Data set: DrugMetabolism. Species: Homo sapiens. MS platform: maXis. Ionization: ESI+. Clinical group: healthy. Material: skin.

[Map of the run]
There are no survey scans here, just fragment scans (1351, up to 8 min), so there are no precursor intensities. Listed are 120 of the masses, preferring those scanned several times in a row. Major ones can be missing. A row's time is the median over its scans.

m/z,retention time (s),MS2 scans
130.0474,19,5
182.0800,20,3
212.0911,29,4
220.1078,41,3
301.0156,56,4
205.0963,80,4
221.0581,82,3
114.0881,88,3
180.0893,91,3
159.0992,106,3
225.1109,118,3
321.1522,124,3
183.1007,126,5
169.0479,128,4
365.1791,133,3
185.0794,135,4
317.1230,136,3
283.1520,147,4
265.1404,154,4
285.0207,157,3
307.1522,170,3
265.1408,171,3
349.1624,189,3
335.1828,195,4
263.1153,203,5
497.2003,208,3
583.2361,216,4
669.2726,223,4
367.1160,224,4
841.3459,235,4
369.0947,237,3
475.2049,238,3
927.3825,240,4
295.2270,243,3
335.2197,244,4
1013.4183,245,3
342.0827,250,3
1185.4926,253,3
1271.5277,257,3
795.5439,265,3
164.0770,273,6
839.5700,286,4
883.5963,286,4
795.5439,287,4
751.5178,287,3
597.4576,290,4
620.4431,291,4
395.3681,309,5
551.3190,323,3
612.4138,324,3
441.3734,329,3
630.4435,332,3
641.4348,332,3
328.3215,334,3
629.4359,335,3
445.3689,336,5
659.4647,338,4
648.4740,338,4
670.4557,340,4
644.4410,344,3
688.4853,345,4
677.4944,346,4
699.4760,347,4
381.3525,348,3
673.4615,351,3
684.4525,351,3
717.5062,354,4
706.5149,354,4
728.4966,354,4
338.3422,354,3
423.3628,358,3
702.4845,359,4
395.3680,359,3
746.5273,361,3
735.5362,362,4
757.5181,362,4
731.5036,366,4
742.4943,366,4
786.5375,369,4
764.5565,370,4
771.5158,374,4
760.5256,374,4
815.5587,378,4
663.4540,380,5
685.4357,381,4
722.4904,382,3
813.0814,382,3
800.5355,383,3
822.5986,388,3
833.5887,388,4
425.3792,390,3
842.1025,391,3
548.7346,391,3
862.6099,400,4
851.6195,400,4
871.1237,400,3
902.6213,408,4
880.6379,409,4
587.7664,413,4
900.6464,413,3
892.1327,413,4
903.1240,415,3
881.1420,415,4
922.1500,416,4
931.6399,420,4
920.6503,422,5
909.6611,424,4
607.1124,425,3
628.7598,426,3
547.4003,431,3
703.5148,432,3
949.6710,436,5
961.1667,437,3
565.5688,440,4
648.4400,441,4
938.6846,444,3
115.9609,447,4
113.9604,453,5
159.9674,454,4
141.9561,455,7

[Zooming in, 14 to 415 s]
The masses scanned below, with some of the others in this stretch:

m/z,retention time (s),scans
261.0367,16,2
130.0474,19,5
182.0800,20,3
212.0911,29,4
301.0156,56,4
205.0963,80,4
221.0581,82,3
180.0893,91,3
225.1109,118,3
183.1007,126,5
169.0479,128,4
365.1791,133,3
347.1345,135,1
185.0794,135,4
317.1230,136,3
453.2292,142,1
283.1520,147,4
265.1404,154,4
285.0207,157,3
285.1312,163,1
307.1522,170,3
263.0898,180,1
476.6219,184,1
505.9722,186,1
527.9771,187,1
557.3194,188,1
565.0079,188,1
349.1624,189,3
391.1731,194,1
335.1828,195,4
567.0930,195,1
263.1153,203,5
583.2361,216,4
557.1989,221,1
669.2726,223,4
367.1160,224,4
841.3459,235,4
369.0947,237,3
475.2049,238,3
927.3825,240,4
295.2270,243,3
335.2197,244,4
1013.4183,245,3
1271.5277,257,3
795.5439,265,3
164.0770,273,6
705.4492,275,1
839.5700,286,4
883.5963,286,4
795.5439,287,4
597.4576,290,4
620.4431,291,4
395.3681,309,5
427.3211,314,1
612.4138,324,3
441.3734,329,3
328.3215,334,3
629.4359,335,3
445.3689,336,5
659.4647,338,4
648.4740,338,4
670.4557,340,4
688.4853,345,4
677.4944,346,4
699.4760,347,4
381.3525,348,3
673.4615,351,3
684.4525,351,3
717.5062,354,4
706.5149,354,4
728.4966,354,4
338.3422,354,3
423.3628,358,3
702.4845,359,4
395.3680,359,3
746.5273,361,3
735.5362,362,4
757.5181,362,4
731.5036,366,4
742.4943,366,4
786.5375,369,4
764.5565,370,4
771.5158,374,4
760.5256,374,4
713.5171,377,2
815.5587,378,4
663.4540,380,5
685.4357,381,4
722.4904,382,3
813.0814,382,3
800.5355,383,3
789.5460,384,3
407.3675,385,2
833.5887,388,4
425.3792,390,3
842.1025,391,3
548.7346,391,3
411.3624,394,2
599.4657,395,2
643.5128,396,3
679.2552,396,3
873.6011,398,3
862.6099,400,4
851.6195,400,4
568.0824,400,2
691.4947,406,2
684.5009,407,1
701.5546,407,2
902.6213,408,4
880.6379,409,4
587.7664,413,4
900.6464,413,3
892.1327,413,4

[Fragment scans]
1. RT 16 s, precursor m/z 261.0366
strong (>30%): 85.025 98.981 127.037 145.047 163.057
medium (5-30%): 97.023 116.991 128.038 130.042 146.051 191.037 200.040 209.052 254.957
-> Composition C6H14O9P+; not identified further. Some main peaks are unassigned, so the spectrum may be mixed.

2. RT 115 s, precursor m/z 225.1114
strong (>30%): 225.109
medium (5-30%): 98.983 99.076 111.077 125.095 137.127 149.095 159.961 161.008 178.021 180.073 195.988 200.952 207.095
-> Tentative composition C12H17O4+. This spectrum alone may not be enough to confirm it.

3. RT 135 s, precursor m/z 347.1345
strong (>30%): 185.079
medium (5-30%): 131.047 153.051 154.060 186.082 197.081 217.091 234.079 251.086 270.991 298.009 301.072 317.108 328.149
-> Likely formula C15H22O9 ([M+H]+, ion C15H23O9+).
Annotated peaks:
- 197.081: C10H13O4+
- 185.079: C9H13O4+

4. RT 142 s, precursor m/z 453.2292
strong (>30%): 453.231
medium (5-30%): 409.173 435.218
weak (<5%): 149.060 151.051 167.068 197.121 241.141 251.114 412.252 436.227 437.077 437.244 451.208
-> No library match. Formula candidates: C28H29N4O2+, score 0.19. Neutral losses: H2O to 435.218.

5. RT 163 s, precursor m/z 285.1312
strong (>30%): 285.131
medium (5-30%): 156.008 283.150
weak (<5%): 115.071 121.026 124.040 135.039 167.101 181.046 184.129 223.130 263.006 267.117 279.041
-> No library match. No formula scored well.

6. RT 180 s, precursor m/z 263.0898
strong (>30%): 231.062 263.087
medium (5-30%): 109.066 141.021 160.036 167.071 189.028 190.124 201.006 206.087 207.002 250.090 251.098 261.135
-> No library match. No formula scored well. Neutral losses: CH4O to 231.062. Fragments with one fitting formula: 109.066 C7H9O+.

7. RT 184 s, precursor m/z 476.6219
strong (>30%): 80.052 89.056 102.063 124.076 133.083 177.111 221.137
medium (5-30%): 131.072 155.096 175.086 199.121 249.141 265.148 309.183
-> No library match. No formula scored well. Fragments with one fitting formula: 124.076 C7H10NO+.

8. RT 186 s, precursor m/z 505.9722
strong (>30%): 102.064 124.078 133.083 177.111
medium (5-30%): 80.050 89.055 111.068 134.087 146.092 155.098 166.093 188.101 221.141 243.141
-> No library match. No formula scored well. Fragments with one fitting formula: 102.064 C3H8N3O+, 80.050 C5H6N+.

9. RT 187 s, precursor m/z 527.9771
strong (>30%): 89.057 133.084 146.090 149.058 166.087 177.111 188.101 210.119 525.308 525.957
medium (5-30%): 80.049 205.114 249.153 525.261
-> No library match. No formula scored well. Fragments with one fitting formula: 146.090 C5H12N3O2+, 80.049 C5H6N+.

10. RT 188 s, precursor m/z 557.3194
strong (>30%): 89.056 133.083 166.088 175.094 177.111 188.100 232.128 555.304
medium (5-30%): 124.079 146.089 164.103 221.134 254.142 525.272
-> Tentative composition C28H49N2O7S+. Another ion of the same compound would help confirm this.
Annotated peaks:
- 254.142: C10H24NO4S+
- 221.134: C14H21S+
- 175.094: C8H15O4+
- 166.088: C6H16NO2S+

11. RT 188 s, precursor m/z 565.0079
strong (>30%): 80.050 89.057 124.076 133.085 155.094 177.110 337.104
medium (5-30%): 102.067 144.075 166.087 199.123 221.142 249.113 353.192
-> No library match. No formula scored well. Fragments with one fitting formula: 144.075 C5H10N3O2+, 124.076 C7H10NO+, 80.050 C5H6N+.

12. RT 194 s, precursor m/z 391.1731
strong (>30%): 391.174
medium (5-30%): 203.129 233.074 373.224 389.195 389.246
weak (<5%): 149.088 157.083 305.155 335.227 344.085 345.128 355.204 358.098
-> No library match. No formula scored well. Neutral losses: C2H6O to 345.128.

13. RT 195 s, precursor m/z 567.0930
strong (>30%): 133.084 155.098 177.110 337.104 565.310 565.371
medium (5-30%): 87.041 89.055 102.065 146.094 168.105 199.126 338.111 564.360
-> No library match. No formula scored well.

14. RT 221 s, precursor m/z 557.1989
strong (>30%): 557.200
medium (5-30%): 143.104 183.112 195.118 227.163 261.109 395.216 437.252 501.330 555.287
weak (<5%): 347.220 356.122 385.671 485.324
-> Tentative composition C27H34NaO11+.

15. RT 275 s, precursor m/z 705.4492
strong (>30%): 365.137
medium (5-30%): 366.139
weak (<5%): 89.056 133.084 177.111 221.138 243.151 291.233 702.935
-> Tentative composition C36H65O13+.
Possible structures for C36H64O13 [M+H]+ (probability):
- CC(C)(C)CC(C)(C)c1ccc(OCCOCCOCCOCCOCCOCCOCCOCCOCCOCCOCC(=O)O)cc1: 10%
- CCCCCCCCCc1ccc(OCCOCCOCCOCCOCCOCCOCCOCCOCCOCCOC(=O)O)cc1 (in silico): 8%
- none of these: 82%
Annotated peaks:
- 365.137: C22H21O5+
- 177.111: C8H17O4+

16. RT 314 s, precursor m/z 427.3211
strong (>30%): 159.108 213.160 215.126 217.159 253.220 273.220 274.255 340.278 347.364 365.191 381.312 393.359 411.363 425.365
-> Tentative composition C28H43O3+.

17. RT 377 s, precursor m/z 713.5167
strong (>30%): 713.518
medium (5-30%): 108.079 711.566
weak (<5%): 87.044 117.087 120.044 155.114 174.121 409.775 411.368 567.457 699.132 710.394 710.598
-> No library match. No formula scored well. Neutral losses: C6H10O4 to 567.457. Fragments with one fitting formula: 174.121 C7H16N3O2+, 87.044 C4H7O2+.

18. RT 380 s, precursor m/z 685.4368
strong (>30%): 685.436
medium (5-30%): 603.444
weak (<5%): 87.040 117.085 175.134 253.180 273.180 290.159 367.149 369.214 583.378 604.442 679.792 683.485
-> Composition C42H63NaO4P+; not identified further. Another ion of the same compound would help confirm this.

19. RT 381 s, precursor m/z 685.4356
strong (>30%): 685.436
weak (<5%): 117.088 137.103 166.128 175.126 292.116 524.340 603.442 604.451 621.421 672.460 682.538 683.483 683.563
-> Composition C42H63NaO4P+; not identified further. Another ion of the same compound would help confirm this.

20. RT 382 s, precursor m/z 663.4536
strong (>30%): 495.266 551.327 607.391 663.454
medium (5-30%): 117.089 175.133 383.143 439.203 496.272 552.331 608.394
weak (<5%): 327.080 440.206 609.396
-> [M+H]+, C42H63O4P, CC(C)(C)c1ccc(OP(=O)(Oc2ccc(C(C)(C)C)cc2C(C)(C)C)Oc2ccc(C(C)(C)C)cc2C(C)(C)C)c(C(C)(C)C)c1, Tris(2,4-di-tert-butylphenyl)phosphate [level 2].
Annotated peaks:
- 607.391: C38H56O4P+ (loss of C4H8)
- 551.327: C34H48O4P+
- 495.266: C30H40O4P+
- 439.203: C26H32O4P+

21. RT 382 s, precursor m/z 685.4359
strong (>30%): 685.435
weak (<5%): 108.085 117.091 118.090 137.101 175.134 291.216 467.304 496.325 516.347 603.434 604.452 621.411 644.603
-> Appears at about the same time as scan 20, and the two masses fit one molecule, C42H63O4P, as [M+H]+ there and [M+Na]+ here. That would make the ion C42H63NaO4P+.

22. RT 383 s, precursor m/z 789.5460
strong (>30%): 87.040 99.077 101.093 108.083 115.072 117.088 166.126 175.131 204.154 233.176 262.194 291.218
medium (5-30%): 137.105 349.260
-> Tentative composition C46H78O8P+. Another ion of the same compound would help confirm this. Some main peaks are unassigned, so the spectrum may be mixed.

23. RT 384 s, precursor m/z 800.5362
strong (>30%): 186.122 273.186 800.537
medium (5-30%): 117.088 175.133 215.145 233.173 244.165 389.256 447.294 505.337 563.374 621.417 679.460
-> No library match. No formula scored well.

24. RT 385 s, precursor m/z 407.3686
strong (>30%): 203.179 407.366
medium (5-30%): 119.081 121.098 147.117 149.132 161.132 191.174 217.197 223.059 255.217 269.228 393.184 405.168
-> Tentative composition C30H47+.

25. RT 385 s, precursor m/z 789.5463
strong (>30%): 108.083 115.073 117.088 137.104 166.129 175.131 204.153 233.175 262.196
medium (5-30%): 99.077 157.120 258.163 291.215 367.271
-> Tentative composition C46H78O8P+. Another ion of the same compound would help confirm this. Some main peaks are unassigned, so the spectrum may be mixed.

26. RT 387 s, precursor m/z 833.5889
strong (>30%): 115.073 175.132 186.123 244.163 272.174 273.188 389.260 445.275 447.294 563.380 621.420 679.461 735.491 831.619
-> A weak lead: PC 40:7, C48H82NO8P, [M+H]+. The selected precursor is its M+1 isotope peak.

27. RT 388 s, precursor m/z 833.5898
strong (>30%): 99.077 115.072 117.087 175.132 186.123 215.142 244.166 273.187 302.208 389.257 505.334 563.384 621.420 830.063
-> A weak lead: PC 40:7, C48H82NO8P, [M+H]+. The selected precursor is its M+1 isotope peak.

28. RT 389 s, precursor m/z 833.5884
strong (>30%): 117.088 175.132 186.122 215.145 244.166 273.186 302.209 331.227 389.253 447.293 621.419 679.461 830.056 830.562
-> A weak lead: PC 40:7, C48H82NO8P, [M+H]+. The selected precursor is its M+1 isotope peak.

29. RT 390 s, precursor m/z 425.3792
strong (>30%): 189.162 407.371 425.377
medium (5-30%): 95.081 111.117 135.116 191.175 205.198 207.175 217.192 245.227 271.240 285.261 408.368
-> Composition C30H49O+; not identified further.

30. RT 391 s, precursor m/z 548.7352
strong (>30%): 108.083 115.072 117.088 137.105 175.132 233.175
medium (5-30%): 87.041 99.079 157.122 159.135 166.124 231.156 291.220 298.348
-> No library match. No formula scored well.

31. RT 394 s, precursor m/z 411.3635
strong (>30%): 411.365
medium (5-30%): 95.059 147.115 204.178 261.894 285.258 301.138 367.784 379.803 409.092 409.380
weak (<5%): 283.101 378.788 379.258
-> Tentative composition C29H47O+. A better scan would help confirm this.

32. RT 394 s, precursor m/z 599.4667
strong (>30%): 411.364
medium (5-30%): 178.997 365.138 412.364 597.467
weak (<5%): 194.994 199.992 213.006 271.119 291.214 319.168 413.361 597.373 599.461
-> Likely formula C38H62O5 ([M+H]+, ion C38H63O5+).
Possible structures for C38H62O5 [M+H]+ (probability):
- CCC(CCC(C)C1CCC2C3C(=O)C=C4CC(OC(=O)CCCCCCCC(=O)O)CCC4(C)C3CCC12C)C(C)C (in silico): 18%
- none of these: 82%
Annotated peaks:
- 599.461: C38H63O5+ precursor
- 413.361: C25H49O4+
- 411.364: C29H47O+
- 291.214: C15H31O5+

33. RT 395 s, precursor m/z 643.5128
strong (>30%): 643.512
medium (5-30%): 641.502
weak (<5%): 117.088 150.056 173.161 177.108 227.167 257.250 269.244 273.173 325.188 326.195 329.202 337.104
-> Tentative composition C36H69N2O7+. The selected precursor is its M+2 isotope peak.

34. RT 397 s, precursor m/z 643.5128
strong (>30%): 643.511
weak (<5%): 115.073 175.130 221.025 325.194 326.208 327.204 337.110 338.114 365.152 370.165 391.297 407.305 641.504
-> Tentative composition C36H69N2O7+. The selected precursor is its M+2 isotope peak.

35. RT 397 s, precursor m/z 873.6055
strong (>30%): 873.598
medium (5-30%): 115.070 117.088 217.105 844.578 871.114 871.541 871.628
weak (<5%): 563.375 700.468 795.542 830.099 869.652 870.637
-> Tentative composition C50H86N2O8P+. Another ion of the same compound would help confirm this.

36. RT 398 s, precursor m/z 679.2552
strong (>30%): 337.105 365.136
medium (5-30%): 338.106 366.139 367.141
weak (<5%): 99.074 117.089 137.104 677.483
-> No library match. No formula scored well.

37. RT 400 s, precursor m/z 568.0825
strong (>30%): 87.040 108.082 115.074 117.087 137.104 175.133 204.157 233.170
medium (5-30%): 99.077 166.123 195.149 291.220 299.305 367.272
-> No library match. No formula scored well. Fragments with one fitting formula: 108.082 C7H10N+.

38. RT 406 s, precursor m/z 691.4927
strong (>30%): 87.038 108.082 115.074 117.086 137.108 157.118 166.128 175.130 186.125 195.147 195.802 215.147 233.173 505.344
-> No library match. No formula scored well. Fragments with one fitting formula: 137.108 C8H13N2+.

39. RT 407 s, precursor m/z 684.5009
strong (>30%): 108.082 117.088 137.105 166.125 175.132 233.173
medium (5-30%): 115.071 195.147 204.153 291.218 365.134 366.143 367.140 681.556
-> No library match. No formula scored well. Fragments with one fitting formula: 108.082 C7H10N+.

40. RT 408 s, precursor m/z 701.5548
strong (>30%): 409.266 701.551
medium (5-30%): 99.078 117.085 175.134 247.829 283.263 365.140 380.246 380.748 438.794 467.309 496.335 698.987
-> Tentative composition C38H78NaO9+. Another ion of the same compound would help confirm this. Some main peaks are unassigned, so the spectrum may be mixed.

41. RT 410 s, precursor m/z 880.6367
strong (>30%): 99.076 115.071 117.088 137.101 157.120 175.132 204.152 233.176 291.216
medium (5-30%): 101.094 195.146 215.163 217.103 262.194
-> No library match. No formula scored well.

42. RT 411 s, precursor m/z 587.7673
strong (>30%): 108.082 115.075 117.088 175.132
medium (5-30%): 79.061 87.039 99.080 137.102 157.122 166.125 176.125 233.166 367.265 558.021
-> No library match. No formula scored well. Fragments with one fitting formula: 108.082 C7H10N+.

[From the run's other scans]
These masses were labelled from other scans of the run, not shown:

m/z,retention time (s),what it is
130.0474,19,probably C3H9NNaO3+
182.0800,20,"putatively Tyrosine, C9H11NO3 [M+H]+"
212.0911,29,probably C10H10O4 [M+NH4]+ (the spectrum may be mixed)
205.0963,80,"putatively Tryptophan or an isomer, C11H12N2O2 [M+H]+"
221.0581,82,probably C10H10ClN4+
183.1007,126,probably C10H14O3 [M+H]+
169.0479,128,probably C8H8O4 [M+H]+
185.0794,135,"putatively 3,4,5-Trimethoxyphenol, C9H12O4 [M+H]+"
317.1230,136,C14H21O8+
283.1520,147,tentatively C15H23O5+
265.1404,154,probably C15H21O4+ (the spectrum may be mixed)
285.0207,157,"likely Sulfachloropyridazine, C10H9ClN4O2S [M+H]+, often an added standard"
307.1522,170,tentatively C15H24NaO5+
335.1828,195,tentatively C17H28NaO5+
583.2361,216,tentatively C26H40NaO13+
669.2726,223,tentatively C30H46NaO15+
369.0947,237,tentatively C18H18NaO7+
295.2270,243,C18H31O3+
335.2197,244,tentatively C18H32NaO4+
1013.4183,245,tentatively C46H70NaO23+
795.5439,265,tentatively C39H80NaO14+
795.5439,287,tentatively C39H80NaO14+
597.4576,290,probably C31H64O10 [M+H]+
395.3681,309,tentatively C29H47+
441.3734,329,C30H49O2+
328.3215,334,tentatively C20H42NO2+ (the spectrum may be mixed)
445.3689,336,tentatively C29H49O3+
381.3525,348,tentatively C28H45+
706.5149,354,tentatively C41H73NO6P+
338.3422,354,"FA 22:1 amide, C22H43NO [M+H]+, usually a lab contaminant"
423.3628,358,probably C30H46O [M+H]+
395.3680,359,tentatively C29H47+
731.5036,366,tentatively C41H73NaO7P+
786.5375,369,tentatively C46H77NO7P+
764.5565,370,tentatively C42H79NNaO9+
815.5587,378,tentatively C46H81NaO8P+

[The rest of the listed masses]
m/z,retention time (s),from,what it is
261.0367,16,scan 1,probably C6H14O9P+ (the spectrum may be mixed)
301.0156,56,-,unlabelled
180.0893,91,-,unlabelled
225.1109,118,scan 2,tentatively C12H17O4+
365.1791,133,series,"likely a PEG-type polymer or detergent, in a series 44.026 Da apart in neutral mass"
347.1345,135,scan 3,probably C15H22O9 [M+H]+
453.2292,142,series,"likely a PEG-type polymer or detergent, in a series 44.026 Da apart in neutral mass"
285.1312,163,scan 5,unlabelled
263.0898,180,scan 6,unlabelled
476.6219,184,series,"likely a PEG-type polymer or detergent, in a series 44.026 Da apart in neutral mass"
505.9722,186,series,"likely a PEG-type polymer or detergent, in a series 44.026 Da apart in neutral mass"
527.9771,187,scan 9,unlabelled
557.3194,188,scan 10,tentatively C28H49N2O7S+
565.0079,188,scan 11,unlabelled
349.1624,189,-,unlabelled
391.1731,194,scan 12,unlabelled
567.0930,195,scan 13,unlabelled
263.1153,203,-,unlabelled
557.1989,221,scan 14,tentatively C27H34NaO11+
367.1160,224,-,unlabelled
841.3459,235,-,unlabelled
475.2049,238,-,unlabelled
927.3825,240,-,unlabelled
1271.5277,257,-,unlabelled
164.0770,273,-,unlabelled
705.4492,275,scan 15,"tentatively C36H65O13+, in a PEG-type series, so probably a contaminant"
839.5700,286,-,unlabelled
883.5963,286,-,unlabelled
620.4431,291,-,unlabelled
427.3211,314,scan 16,tentatively C28H43O3+
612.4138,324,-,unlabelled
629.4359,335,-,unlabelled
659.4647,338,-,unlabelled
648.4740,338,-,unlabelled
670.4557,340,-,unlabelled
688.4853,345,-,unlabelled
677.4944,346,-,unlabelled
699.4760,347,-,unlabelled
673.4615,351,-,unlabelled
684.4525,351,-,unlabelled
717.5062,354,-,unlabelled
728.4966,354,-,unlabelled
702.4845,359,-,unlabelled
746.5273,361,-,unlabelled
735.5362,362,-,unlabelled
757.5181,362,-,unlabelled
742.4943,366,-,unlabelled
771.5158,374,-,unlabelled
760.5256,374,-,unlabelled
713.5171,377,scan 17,unlabelled
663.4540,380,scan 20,"putatively Tris(2,4-di-tert-butylphenyl)phosphate, C42H63O4P [M+H]+, usually a lab contaminant"
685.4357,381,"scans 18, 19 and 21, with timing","probably [M+Na]+ of the molecule that gives 663.4540 (putatively Tris(2,4-di-tert-butylphenyl)phosphate), usually a lab contaminant"
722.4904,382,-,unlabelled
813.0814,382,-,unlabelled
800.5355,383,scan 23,unlabelled
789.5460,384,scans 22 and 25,tentatively C46H78O8P+ (the spectrum may be mixed)
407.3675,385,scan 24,tentatively C30H47+
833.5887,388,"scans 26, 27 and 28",perhaps an isotope peak of C48H83NO8P+
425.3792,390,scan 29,probably C30H49O+
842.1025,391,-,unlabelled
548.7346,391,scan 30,unlabelled
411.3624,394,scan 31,tentatively C29H47O+
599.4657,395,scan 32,probably C38H62O5 [M+H]+
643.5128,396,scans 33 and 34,perhaps an isotope peak of C36H69N2O7+
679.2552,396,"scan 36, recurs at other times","unlabelled (perhaps background, or a peak's tail)"
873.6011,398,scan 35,tentatively C50H86N2O8P+
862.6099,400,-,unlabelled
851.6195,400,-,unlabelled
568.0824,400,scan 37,unlabelled
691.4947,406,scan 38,unlabelled
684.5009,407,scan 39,unlabelled
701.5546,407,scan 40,tentatively C38H78NaO9+ (the spectrum may be mixed)
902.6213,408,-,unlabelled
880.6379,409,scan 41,unlabelled
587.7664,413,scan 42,unlabelled
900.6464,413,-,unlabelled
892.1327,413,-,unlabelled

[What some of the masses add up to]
- At 380 s, 2 masses probably come from one molecule, putatively Tris(2,4-di-tert-butylphenyl)phosphate (C42H63O4P), usually a lab contaminant: 663.4540 [M+H]+ and 685.4357 [M+Na]+.